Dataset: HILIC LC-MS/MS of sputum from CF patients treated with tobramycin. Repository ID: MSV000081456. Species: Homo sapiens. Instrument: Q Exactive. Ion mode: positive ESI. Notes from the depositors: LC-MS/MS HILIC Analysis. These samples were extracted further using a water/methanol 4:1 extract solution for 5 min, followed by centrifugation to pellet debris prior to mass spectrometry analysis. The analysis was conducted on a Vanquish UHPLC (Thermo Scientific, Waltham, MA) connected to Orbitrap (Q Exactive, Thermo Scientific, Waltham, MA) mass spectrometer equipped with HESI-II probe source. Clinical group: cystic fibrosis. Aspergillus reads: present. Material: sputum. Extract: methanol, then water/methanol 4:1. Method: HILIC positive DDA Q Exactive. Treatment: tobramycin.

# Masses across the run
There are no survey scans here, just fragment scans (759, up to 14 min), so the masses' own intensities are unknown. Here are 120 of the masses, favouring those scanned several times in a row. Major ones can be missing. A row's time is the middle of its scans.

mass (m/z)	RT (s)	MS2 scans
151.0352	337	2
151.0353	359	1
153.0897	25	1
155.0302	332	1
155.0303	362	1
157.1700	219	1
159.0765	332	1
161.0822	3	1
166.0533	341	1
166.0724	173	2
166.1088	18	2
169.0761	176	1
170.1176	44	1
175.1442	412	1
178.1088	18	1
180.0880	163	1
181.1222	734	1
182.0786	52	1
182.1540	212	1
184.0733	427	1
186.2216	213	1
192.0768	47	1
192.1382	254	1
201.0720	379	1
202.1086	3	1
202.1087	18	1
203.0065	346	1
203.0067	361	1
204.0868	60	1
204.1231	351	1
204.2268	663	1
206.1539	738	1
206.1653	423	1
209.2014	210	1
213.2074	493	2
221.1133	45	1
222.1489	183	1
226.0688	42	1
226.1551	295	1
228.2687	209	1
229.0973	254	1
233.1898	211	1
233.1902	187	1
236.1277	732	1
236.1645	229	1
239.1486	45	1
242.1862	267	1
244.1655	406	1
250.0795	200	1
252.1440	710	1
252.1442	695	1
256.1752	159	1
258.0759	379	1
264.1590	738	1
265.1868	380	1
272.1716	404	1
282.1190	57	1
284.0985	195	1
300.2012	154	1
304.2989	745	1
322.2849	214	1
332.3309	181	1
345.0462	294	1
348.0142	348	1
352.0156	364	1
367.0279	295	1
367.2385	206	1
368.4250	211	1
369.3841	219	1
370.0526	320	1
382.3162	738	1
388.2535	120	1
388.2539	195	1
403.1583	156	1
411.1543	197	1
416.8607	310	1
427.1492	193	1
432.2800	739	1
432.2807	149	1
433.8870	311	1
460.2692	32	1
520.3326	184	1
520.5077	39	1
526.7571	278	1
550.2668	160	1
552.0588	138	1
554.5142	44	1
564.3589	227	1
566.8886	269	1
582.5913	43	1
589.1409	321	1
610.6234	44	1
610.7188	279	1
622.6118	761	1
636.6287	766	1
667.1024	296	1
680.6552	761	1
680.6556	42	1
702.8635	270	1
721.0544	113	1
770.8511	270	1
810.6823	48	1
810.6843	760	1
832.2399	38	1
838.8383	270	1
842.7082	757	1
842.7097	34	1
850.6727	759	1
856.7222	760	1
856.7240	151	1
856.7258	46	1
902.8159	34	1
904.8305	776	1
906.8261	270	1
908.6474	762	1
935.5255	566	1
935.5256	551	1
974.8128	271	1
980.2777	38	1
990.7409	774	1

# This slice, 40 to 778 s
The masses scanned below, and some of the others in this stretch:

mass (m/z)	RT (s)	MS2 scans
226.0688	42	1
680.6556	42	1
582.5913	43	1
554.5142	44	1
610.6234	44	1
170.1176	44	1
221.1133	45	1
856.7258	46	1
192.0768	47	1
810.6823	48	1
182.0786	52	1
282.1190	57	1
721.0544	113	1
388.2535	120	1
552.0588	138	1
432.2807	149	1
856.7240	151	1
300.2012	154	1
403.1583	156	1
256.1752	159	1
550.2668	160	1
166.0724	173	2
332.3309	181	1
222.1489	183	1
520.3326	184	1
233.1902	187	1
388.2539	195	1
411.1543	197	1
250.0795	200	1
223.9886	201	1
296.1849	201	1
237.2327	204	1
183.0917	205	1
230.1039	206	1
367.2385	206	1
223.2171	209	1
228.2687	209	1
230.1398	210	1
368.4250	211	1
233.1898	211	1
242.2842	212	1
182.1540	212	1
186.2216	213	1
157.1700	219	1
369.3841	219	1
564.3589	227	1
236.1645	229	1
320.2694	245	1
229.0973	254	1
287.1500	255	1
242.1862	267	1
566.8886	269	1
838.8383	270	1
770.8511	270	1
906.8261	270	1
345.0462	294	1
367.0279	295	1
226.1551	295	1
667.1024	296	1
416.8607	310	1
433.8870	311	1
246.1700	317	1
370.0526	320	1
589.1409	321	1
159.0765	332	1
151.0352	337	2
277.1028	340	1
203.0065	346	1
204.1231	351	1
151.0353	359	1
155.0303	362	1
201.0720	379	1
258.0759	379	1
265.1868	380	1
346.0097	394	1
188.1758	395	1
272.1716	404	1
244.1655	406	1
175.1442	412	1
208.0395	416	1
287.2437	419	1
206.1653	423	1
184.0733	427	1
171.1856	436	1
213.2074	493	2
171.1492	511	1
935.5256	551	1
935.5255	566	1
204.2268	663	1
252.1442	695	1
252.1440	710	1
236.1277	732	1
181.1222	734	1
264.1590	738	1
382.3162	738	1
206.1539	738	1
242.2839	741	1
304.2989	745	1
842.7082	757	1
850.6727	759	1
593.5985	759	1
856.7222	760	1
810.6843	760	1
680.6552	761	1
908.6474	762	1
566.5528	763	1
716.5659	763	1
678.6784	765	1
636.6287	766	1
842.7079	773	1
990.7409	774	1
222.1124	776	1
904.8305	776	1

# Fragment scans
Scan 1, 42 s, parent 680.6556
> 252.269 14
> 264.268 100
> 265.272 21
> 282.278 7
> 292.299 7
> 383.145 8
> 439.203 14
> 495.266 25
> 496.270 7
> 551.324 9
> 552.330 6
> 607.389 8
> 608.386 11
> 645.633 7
Candidate ion formulas, none certain: C43H86NO4+, score 0.14. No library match.

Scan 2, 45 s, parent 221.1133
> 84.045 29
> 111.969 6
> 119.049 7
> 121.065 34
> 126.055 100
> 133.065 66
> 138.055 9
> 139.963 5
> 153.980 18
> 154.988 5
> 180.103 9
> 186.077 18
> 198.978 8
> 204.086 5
[M+H]+ of C8H16N2O5; a weak lead is 2-acetamido-2-deoxy-beta-d-glucosylamine, CC(=O)NC1C(N)OC(CO)C(O)C1O or something close to it. Estimated probability 0.53.
Ranked candidates:
  2-acetamido-2-deoxy-beta-d-glucosylamine, CC(=O)NC1C(N)OC(CO)C(O)C1O as [M+H]+, p=0.30
  CC(=O)NC1C2OCC(O2)C(O)C1O as [M+NH4]+, p=0.07
  other, p=0.63
Annotated peaks:
  204.086: C8H14NO5+ (NH3 lost)
  186.077: C8H12NO4+ (H2O + NH3 lost)
  138.055: C7H8NO2+
  126.055: C6H8NO2+
  84.045: C4H6NO+ (C4H11NO4 lost)

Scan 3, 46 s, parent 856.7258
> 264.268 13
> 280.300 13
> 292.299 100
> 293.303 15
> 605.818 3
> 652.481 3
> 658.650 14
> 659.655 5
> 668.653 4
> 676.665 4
Tentatively the lipid HexCer 44:1;O3 (C50H97NO9, [M+H]+). Estimated probability 0.65.
Annotated peaks:
  658.650: C44H84NO2+ (C6H14O7 lost)
  292.299: C20H38N+
  280.300: C19H38N+
  264.268: C18H34N+

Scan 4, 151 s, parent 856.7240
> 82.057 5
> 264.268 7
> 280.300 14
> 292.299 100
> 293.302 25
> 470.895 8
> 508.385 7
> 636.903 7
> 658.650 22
Tentatively the lipid HexCer 44:1;O3 (C50H97NO9, [M+H]+). Estimated probability 0.65.
Annotated peaks:
  658.650: C44H84NO2+ (C6H14O7 lost)
  508.385: C26H54NO8+
  292.299: C20H38N+
  280.300: C19H38N+
  264.268: C18H34N+

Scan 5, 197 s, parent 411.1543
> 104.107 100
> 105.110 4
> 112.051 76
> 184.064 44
Fragments with one fitting formula: 112.051 C4H6N3O+, 104.107 C5H14NO+. Often a marker: 104.107 (choline); isomers are possible. Candidate ion formulas, none certain: C14H27N4O8S+, score 0.34. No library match.

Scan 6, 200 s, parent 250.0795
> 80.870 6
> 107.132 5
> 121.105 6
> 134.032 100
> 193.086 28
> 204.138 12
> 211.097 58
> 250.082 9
Tentatively Deoxycytidine, N=c1ccn(C2CC(O)C(CO)O2)c(O)n1 (C9H13N3O4, [M+Na]+). Estimated probability 0.61.
Ranked candidates for C9H13N3O4 [M+Na]+:
  Deoxycytidine, N=c1ccn(C2CC(O)C(CO)O2)c(O)n1, p=0.61
  CC1OC(n2ccc(N)nc2=O)C(O)C1O, p=0.04
  other, p=0.35
Annotated peaks:
  250.082: C9H13N3NaO4+ precursor
  134.032: C4H5N3NaO+ (C5H8O3 lost)

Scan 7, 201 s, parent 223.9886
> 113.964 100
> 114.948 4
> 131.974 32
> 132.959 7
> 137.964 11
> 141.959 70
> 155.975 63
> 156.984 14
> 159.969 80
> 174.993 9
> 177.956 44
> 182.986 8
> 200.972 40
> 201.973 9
Reads as inorganic or metal-containing ion. Estimated probability 0.80.

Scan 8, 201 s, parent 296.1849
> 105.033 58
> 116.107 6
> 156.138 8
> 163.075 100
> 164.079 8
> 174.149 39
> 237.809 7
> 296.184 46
Candidate ion formulas, none certain: C16H26NO4+, score 0.65. Assuming C16H26NO4+: peaks explained: 174.149 C9H20NO2+, 163.075 C10H11O2+, 156.138 C9H18NO+, 116.107 C6H14NO+, 105.033 C7H5O+. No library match.

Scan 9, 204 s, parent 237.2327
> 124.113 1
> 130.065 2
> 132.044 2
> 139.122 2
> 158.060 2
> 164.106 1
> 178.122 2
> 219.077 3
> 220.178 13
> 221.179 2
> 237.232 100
Fragments with one fitting formula: 139.122 C8H15N2+, 124.113 C8H14N+. Formula: undetermined. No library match.

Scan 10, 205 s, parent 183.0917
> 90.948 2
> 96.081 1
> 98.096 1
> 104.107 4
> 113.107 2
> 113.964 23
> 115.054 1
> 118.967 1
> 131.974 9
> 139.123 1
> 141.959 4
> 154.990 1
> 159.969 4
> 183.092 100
Fragments with one fitting formula: 104.107 C5H14NO+. Often a marker: 104.107 (choline); isomers are possible. Formula: undetermined. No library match.

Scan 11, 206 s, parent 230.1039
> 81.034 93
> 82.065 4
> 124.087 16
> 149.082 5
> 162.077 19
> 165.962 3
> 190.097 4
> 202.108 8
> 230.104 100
[M+H]+ of C11H11N5O; a weak lead is Cn1cnc2c(NCc3ccco3)ncnc21 or something close to it. Estimated probability 0.53.
Ranked candidates for C11H11N5O [M+H]+:
  Cn1cnc2c(NCc3ccco3)ncnc21, p=0.17
  other, p=0.83
Annotated peaks:
  230.104: C11H12N5O+ precursor
  202.108: C10H12N5+ (CO lost)
  190.097: C10H12N3O+ (CN2 lost)
  162.077: C7H8N5+ (C4H4O lost)
  149.082: C7H9N4+ (C4H3NO lost)
  82.065: C5H8N+ (C6H4N4O lost)
  81.034: C5H5O+ (C6H7N5 lost)

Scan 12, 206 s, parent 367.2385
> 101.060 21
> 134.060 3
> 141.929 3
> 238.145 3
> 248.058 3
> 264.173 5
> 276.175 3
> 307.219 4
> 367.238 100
Tentatively Fumigaclavine C, C=CC(C)(C)c1[nH]c2cccc3c2c1CC1C3C(OC(C)=O)C(C)CN1C (C23H30N2O2, [M+H]+). This scan alone may not settle the call. Estimated probability 0.65.
Ranked candidates for C23H30N2O2 [M+H]+:
  Fumigaclavine C, C=CC(C)(C)c1[nH]c2cccc3c2c1CC1C3C(OC(C)=O)C(C)CN1C, p=0.65
  other, p=0.35
Annotated peaks:
  367.238: C23H31N2O2+ precursor
  276.175: C20H22N+ (C3H9NO2 lost)
  134.060: C8H8NO+
  101.060: C5H9O2+

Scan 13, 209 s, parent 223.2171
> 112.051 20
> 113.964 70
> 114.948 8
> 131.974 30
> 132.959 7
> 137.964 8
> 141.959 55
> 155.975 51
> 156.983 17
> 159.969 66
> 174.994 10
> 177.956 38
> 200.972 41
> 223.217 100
Best ion formula, uncertain: C14H27N2+. Another ion of the same compound would help confirm this. Much of the strong signal is not assigned to this ion.

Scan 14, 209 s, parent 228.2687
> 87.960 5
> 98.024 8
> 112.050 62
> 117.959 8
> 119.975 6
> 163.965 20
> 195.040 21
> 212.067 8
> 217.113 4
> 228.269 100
Formula: undetermined. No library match.

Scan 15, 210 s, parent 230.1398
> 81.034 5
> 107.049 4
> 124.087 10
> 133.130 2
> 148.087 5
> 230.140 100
Composition C12H16N5+; not identified further. This scan alone may not settle the call. Estimated probability 0.98.
Annotated peaks:
  230.140: C12H16N5+ precursor
  148.087: C8H10N3+ (C4H6N2 lost)
  124.087: C6H10N3+ (C6H6N2 lost)

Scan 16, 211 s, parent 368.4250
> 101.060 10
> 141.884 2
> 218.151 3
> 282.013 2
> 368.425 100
Best ion formula, uncertain: C25H54N+.

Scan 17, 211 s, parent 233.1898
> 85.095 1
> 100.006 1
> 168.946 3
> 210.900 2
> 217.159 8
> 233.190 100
Best ion formula, uncertain: C16H25O+. Estimated probability 0.85.
Ranked candidates for C16H24O [M+H]+:
  C=C1CCCC2(C)C1CCC2C(C)C=CC=O, p=0.12
  1-(2,6,6-Trimethyl-2-cyclohexen-1-yl)-1,6-heptadien-3-one, C=CCCC(=O)C=CC1C(C)=CCCC1(C)C, p=0.06
  other, p=0.82
Annotated peaks:
  233.190: C16H25O+ precursor
  217.159: C15H21O+ (CH4 lost)

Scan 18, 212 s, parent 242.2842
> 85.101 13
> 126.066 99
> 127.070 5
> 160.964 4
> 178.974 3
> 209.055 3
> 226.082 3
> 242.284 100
Best ion formula, uncertain: C16H36N+. This scan alone may not settle the call.

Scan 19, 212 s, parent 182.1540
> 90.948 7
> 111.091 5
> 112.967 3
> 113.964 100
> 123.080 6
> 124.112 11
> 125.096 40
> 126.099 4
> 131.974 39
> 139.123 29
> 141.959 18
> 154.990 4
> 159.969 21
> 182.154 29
C11H20NO+; most likely C11H19NO as [M+H]+. No structure assigned. Much of the strong signal is not assigned to this ion.

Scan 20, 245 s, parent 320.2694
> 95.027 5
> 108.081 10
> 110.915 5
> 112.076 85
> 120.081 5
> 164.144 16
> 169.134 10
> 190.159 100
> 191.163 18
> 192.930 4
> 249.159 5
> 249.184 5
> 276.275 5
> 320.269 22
Ion C19H34N3O+; neutral C19H33N3O, RDBE 5; structure open.
Annotated peaks:
  320.269: C19H34N3O+ precursor
  190.159: C13H20N+ (C6H14N2O lost)
  169.134: C9H17N2O+ (C10H17N lost)
  164.144: C11H18N+ (C8H16N2O lost)
  120.081: C8H10N+
  112.076: C6H10NO+
  108.081: C7H10N+

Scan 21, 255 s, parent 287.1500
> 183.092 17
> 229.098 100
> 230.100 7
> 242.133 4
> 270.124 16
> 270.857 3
Level 4: C15H18N4O2 | [M+H]+.
Annotated peaks:
  270.124: C15H16N3O2+ (NH3 lost)
  229.098: C13H13N2O2+ (C2H6N2 lost)
  183.092: C12H11N2+ (C3H8N2O2 lost)

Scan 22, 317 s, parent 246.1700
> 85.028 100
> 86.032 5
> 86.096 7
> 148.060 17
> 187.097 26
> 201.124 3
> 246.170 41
Composition C12H24NO4+; not identified further. Estimated probability 1.00. Class: Fatty Acyls.
Annotated peaks:
  246.170: C12H24NO4+ precursor
  187.097: C9H15O4+ (C3H9N lost)
  148.060: C5H10NO4+ (C7H14 lost)
  86.096: C5H12N+ (C7H12O4 lost)
  85.028: C4H5O2+ (C8H19NO2 lost)

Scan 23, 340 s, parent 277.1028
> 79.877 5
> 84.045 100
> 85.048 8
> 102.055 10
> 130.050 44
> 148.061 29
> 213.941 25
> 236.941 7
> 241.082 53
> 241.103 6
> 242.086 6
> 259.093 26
C10H17N2O7+; most likely C10H16N2O7 as [M+H]+. No structure assigned. Estimated probability 0.91.
Ranked candidates for C10H16N2O7 [M+H]+:
  Glu-glu, NC(CCC(=O)O)C(=O)NC(CCC(=O)O)C(=O)O, p=0.19
  .gamma.-Glutamyl-L-glutamic Acid, NC(CCC(=O)NC(CCC(=O)O)C(=O)O)C(=O)O, p=0.04
  other, p=0.77
Annotated peaks:
  259.093: C10H15N2O6+ (H2O lost)
  241.082: C10H13N2O5+ (2 H2O lost)
  148.061: C5H10NO4+ (C5H7NO3 lost)
  130.050: C5H8NO3+ (C5H9NO4 lost)
  102.055: C4H8NO2+ (C6H9NO5 lost)
  84.045: C4H6NO+ (C6H11NO6 lost)

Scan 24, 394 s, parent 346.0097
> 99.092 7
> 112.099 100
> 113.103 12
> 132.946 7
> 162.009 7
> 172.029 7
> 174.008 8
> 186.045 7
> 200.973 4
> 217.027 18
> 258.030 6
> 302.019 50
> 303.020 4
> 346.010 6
Mass differences fit CO2 to 302.019. Fragments with one fitting formula: 99.092 C5H11N2+. Formula: undetermined. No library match.

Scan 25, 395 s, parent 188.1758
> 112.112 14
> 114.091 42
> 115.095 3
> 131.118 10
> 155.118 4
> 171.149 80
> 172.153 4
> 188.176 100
[M+H]+ of C9H21N3O, probably N8-Acetylspermidine, CC(=O)NCCCCNCCCN. Estimated probability 0.80.
Ranked candidates for C9H21N3O [M+H]+:
  N8-Acetylspermidine, CC(=O)NCCCCNCCCN, p=0.80
  other, p=0.20
Annotated peaks:
  188.176: C9H22N3O+ precursor
  171.149: C9H19N2O+ (NH3 lost)
  131.118: C6H15N2O+ (piece *NCCCCNC(C)=O)
  114.091: C6H12NO+ (piece *CCCCNC(C)=O)
  112.112: C7H14N+ (C2H8N2O lost)

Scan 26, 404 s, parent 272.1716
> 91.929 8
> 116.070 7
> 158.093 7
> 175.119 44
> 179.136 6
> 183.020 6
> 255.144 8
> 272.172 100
C11H22N5O3+; most likely C11H21N5O3 as [M+H]+. No structure assigned. Estimated probability 0.74.
Ranked candidates for C11H21N5O3 [M+H]+:
  Prolylarginine, N=C(N)NCCCC(NC(=O)C1CCCN1)C(=O)O, p=0.11
  N=C(N)NCCCC(NC(=O)CCN1CC1)C(=O)O (in silico), p=0.06
  other, p=0.83
Annotated peaks:
  272.172: C11H22N5O3+ precursor
  175.119: C6H15N4O2+ (C5H7NO lost)
  158.093: C6H12N3O2+ (C5H10N2O lost)
  116.070: C5H10NO2+ (C6H12N4O lost)

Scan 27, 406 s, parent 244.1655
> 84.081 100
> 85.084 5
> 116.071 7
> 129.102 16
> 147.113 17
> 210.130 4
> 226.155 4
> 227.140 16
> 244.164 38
[M+H]+ of C11H21N3O3; a weak lead is Lysylproline, NCCCCC(N)C(=O)N1CCCC1C(=O)O or something close to it. Estimated probability 0.64.
Annotated peaks:
  244.164: C11H22N3O3+ precursor
  227.140: C11H19N2O3+ (NH3 lost)
  226.155: C11H20N3O2+ (H2O lost)
  147.113: C6H15N2O2+ (C5H7NO lost)
  129.102: C6H13N2O+ (C5H9NO2 lost)
  116.071: C5H10NO2+ (C6H12N2O lost)
  84.081: C5H10N+ (C6H12N2O3 lost)

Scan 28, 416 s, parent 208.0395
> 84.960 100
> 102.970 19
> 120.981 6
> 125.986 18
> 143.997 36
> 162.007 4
Probably not a sample metabolite as such: calcium adduct ion, CaC7H10N3O2+. Estimated probability 0.80.

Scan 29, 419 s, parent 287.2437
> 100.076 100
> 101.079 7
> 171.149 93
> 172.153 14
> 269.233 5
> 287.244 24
[M+H]+ of C14H30N4O2, probably N1,N12-Diacetylspermine, CC(=O)NCCCNCCCCNCCCNC(C)=O. Estimated probability 0.73. Class: Carboximidic acids and derivatives.
Ranked candidates for C14H30N4O2 [M+H]+:
  N1,N12-Diacetylspermine, CC(=O)NCCCNCCCCNCCCNC(C)=O, p=0.73
  other, p=0.27
Annotated peaks:
  287.244: C14H31N4O2+ precursor
  269.233: C14H29N4O+ (H2O lost)
  171.149: C9H19N2O+ (piece *CCCCNCCCNC(C)=O)
  100.076: C5H10NO+ (piece *CCCNC(C)=O)

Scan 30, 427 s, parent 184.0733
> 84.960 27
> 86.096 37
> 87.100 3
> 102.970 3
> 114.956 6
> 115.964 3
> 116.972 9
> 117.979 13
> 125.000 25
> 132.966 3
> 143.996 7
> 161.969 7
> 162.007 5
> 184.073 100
Composition C5H15NO4P+; not identified further.

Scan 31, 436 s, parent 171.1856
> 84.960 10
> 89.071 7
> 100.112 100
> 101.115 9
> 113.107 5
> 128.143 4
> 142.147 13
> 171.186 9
C10H23N2+; most likely C10H22N2 as [M+H]+. No structure assigned. Estimated probability 0.75.
Annotated peaks:
  171.186: C10H23N2+ precursor
  128.143: C8H18N+ (C2H5N lost)
  113.107: C6H13N2+ (C4H10 lost)
  100.112: C6H14N+ (C4H9N lost)

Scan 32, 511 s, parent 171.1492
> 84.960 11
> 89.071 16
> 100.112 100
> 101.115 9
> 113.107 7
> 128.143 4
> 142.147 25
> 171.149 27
C9H19N2O+; most likely C9H18N2O as [M+H]+. No structure assigned. Estimated probability 0.99.
Ranked candidates for C9H18N2O [M+H]+:
  2-amino-N-cyclohexylpropanamide, CC(N)C(=O)NC1CCCCC1, p=0.09
  1-Cyclohexyl-3-ethylurea, CCNC(=O)NC1CCCCC1, p=0.09
  other, p=0.82
Annotated peaks:
  171.149: C9H19N2O+ precursor
  113.107: C6H13N2+ (C3H6O lost)
  100.112: C6H14N+ (C3H5NO lost)
  89.071: C3H9N2O+ (C6H10 lost)

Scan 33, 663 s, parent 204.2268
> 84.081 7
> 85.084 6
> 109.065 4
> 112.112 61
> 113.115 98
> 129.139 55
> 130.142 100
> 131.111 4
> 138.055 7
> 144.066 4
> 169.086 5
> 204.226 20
Best ion formula, uncertain: C10H27N4+. What was isolated is the M+1 isotope of that ion.

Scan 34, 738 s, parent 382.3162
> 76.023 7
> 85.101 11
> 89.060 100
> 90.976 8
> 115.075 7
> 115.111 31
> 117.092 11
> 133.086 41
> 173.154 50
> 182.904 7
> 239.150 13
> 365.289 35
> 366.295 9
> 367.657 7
C19H44NO6+; most likely C19H40O6 as [M+NH4]+. No structure assigned. Estimated probability 0.92. Class: Organooxygen compounds.
Annotated peaks:
  365.289: C19H41O6+ (NH3 lost)
  239.150: C10H23O6+ (C9H21N lost)
  173.154: C10H21O2+
  133.086: C6H13O3+
  117.092: C6H13O2+
  115.111: C7H15O+
  115.075: C6H11O2+
  89.060: C4H9O2+
  85.101: C6H13+

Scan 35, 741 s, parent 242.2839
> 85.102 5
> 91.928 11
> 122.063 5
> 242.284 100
Composition C16H36N+; not identified further.

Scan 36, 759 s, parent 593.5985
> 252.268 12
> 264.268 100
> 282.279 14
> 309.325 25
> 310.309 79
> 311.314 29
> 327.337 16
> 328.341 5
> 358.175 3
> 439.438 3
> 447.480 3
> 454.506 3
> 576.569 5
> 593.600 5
C38H77N2O2+; most likely C38H76N2O2 as [M+H]+. No structure assigned. Estimated probability 0.96.
Ranked candidates for C38H76N2O2 [M+H]+:
  CCCCCCCCCCCCCCCCCC(=O)NCCNC(=O)CCCCCCCCCCCCCCCCC, p=0.43
  N-(2-aminoethyl)-N-octadecanoyloctadecanamide, CCCCCCCCCCCCCCCCCC(=O)N(CCN)C(=O)CCCCCCCCCCCCCCCCC, p=0.12
  other, p=0.45
Annotated peaks:
  593.600: C38H77N2O2+ precursor
  576.569: C38H74NO2+ (NH3 lost)
  327.337: C20H43N2O+
  309.325: C20H41N2+
  282.279: C18H36NO+
  264.268: C18H34N+
  252.268: C17H34N+

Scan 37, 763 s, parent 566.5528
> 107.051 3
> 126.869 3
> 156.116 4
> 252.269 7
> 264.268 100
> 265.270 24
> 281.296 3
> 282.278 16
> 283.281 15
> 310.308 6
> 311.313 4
Cer 18:1;O2/18:0, C36H71NO3, [M+H]+; ceramide by its class-specific fragments.
Annotated peaks:
  282.278: C18H36NO+
  264.268: C18H34N+
  252.269: C17H34N+

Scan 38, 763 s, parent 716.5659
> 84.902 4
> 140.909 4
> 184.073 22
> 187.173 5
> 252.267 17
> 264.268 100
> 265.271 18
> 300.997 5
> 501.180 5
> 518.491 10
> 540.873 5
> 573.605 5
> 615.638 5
Tentatively the lipid HexCer 34:1;O3 (C40H77NO9, [M+H]+). This scan alone may not settle the call. Estimated probability 0.64.
Annotated peaks:
  264.268: C18H34N+

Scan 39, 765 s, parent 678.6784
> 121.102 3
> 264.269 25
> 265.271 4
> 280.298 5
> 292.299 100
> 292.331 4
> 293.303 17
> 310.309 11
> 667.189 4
C44H88NO3+; most likely C44H87NO3 as [M+H]+. No structure assigned. Estimated probability 0.94. Class: Sphingolipids.
Annotated peaks:
  310.309: C20H40NO+
  292.299: C20H38N+
  264.269: C18H34N+

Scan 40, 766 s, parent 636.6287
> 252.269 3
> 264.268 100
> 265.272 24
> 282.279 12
Fragments are those of a ceramide. Mass fits Cer 18:1;O2/23:0, C41H81NO3, as [M+H]+. Double-bond positions are not determined.
Annotated peaks:
  282.279: C18H36NO+
  264.268: C18H34N+

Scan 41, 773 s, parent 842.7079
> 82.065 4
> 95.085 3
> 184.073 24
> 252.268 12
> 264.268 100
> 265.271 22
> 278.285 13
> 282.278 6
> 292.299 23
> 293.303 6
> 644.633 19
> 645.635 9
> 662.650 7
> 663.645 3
[M+H]+ of HexCer 43:1;O3, C49H95NO9. Estimated probability 0.95.
Annotated peaks:
  644.633: C43H82NO2+ (C6H14O7 lost)
  292.299: C20H38N+
  278.285: C19H36N+
  264.268: C18H34N+
  252.268: C17H34N+

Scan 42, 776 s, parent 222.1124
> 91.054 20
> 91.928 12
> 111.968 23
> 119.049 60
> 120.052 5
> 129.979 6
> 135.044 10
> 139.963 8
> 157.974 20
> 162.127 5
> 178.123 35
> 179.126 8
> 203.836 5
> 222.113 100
C12H16NO3+; most likely C12H15NO3 as [M+H]+. No structure assigned. Estimated probability 0.87.
Ranked candidates for C12H15NO3 [M+H]+:
  CCOC(=O)CNC(=O)c1cccc(C)c1, p=0.13
  ethyl 2-[(4-methylbenzoyl)amino]acetate, CCOC(=O)CNC(=O)c1ccc(C)cc1, p=0.03
  other, p=0.84
Annotated peaks:
  222.113: C12H16NO3+ precursor
  178.123: C11H16NO+ (CO2 lost)
  135.044: C8H7O2+ (C4H9NO lost)
  119.049: C8H7O+ (C4H9NO2 lost)
  91.054: C7H7+ (C5H9NO3 lost)

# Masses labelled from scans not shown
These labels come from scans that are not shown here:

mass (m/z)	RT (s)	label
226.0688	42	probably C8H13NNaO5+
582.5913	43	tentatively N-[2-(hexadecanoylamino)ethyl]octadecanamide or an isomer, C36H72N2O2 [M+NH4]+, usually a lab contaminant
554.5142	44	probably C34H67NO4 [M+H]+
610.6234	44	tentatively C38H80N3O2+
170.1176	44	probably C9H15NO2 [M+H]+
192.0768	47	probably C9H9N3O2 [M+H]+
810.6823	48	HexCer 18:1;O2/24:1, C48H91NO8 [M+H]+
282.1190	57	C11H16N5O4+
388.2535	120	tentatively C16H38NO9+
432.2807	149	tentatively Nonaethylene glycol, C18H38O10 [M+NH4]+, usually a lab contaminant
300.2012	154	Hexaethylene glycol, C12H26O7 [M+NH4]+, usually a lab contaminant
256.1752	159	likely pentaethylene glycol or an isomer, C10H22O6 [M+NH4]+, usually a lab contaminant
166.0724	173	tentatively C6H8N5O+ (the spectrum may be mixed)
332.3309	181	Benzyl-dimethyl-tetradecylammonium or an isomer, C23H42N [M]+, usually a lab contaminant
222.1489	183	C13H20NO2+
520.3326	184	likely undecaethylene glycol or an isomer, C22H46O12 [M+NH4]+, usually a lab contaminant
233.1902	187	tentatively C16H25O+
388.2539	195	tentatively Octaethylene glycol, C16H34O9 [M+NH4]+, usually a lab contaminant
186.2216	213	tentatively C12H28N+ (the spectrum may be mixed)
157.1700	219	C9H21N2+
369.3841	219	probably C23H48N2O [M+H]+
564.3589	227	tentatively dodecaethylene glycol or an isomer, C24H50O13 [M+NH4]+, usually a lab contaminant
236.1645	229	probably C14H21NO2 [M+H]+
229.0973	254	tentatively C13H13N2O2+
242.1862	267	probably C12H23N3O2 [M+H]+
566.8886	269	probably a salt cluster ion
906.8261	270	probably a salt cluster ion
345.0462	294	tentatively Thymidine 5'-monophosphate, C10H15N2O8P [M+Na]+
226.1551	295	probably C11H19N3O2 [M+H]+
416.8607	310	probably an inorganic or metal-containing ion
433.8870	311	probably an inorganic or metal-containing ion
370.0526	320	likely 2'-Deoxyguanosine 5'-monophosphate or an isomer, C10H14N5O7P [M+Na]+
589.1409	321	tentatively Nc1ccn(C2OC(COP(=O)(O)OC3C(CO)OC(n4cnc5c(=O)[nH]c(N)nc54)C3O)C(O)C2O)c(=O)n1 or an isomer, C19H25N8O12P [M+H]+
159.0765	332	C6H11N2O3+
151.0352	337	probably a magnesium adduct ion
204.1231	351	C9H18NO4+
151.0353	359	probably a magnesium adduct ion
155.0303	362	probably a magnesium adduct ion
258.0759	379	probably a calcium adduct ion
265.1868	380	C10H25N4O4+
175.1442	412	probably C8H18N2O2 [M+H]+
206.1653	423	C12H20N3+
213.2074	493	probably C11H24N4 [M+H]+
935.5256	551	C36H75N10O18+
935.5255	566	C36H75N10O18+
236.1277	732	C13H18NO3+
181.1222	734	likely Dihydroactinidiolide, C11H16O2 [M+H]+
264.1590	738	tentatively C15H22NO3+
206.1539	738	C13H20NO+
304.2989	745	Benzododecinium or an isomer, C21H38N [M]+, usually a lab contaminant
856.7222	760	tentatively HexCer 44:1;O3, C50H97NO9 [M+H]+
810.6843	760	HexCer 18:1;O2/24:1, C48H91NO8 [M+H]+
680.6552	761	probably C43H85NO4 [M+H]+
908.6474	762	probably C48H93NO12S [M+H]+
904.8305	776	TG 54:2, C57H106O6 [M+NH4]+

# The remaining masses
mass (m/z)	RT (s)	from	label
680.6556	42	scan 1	unlabelled
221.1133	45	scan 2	tentatively 2-acetamido-2-deoxy-beta-d-glucosylamine or an isomer, C8H16N2O5 [M+H]+
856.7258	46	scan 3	tentatively HexCer 44:1;O3, C50H97NO9 [M+H]+
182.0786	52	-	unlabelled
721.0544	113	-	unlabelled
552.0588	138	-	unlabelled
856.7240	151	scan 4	tentatively HexCer 44:1;O3, C50H97NO9 [M+H]+
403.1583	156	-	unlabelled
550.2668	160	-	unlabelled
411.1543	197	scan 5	unlabelled
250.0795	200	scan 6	tentatively Deoxycytidine, C9H13N3O4 [M+Na]+
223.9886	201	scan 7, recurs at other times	probably an inorganic or metal-containing ion (perhaps background, or a peak's tail)
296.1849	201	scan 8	unlabelled
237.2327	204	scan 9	unlabelled
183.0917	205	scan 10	unlabelled
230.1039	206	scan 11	tentatively Cn1cnc2c(NCc3ccco3)ncnc21 or an isomer, C11H11N5O [M+H]+
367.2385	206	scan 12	tentatively Fumigaclavine C, C23H30N2O2 [M+H]+
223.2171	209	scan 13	tentatively C14H27N2+ (the spectrum may be mixed)
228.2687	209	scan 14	unlabelled
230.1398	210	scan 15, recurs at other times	probably C12H16N5+ (perhaps background, or a peak's tail)
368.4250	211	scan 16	tentatively C25H54N+
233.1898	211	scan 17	tentatively C16H25O+
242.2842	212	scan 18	tentatively C16H36N+
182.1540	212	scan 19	probably C11H19NO [M+H]+ (the spectrum may be mixed)
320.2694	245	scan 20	C19H34N3O+
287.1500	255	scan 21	probably C15H18N4O2 [M+H]+
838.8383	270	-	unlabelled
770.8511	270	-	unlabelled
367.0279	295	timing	probably [M+2Na-H]+ of the molecule that gives 345.0462 (tentatively Thymidine 5'-monophosphate)
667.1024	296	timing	probably [2M+Na]+ of the molecule that gives 345.0462 (tentatively Thymidine 5'-monophosphate)
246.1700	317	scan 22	C12H24NO4+
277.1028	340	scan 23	probably C10H16N2O7 [M+H]+
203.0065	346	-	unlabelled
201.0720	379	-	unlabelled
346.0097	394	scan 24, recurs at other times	unlabelled (perhaps background, or a peak's tail)
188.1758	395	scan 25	likely N8-Acetylspermidine, C9H21N3O [M+H]+
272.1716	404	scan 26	probably C11H21N5O3 [M+H]+
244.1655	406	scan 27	tentatively Lysylproline or an isomer, C11H21N3O3 [M+H]+
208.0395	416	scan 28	probably a calcium adduct ion
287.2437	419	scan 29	likely N1,N12-Diacetylspermine, C14H30N4O2 [M+H]+
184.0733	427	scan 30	probably C5H15NO4P+
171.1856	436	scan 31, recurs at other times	probably C10H22N2 [M+H]+ (perhaps background, or a peak's tail)
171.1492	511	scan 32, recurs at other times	probably C9H18N2O [M+H]+ (perhaps background, or a peak's tail)
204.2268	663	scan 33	perhaps an isotope peak of C10H27N4+
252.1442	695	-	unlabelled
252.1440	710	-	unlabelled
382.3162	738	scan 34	probably C19H40O6 [M+NH4]+
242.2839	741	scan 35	probably C16H36N+
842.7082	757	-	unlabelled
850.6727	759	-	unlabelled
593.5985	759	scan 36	probably C38H76N2O2 [M+H]+
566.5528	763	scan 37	Cer 18:1;O2/18:0, C36H71NO3 [M+H]+
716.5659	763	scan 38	tentatively HexCer 34:1;O3, C40H77NO9 [M+H]+
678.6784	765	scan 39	probably C44H87NO3 [M+H]+
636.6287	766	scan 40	Cer 18:1;O2/23:0, C41H81NO3 [M+H]+
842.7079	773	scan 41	HexCer 43:1;O3, C49H95NO9 [M+H]+
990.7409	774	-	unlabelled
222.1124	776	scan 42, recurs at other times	probably C12H15NO3 [M+H]+ (perhaps background, or a peak's tail)

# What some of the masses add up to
- At 294 s, 3 masses probably come from one molecule, tentatively Thymidine 5'-monophosphate (C10H15N2O8P): 345.0462 [M+Na]+, 367.0279 [M+2Na-H]+ and 667.1024 [2M+Na]+.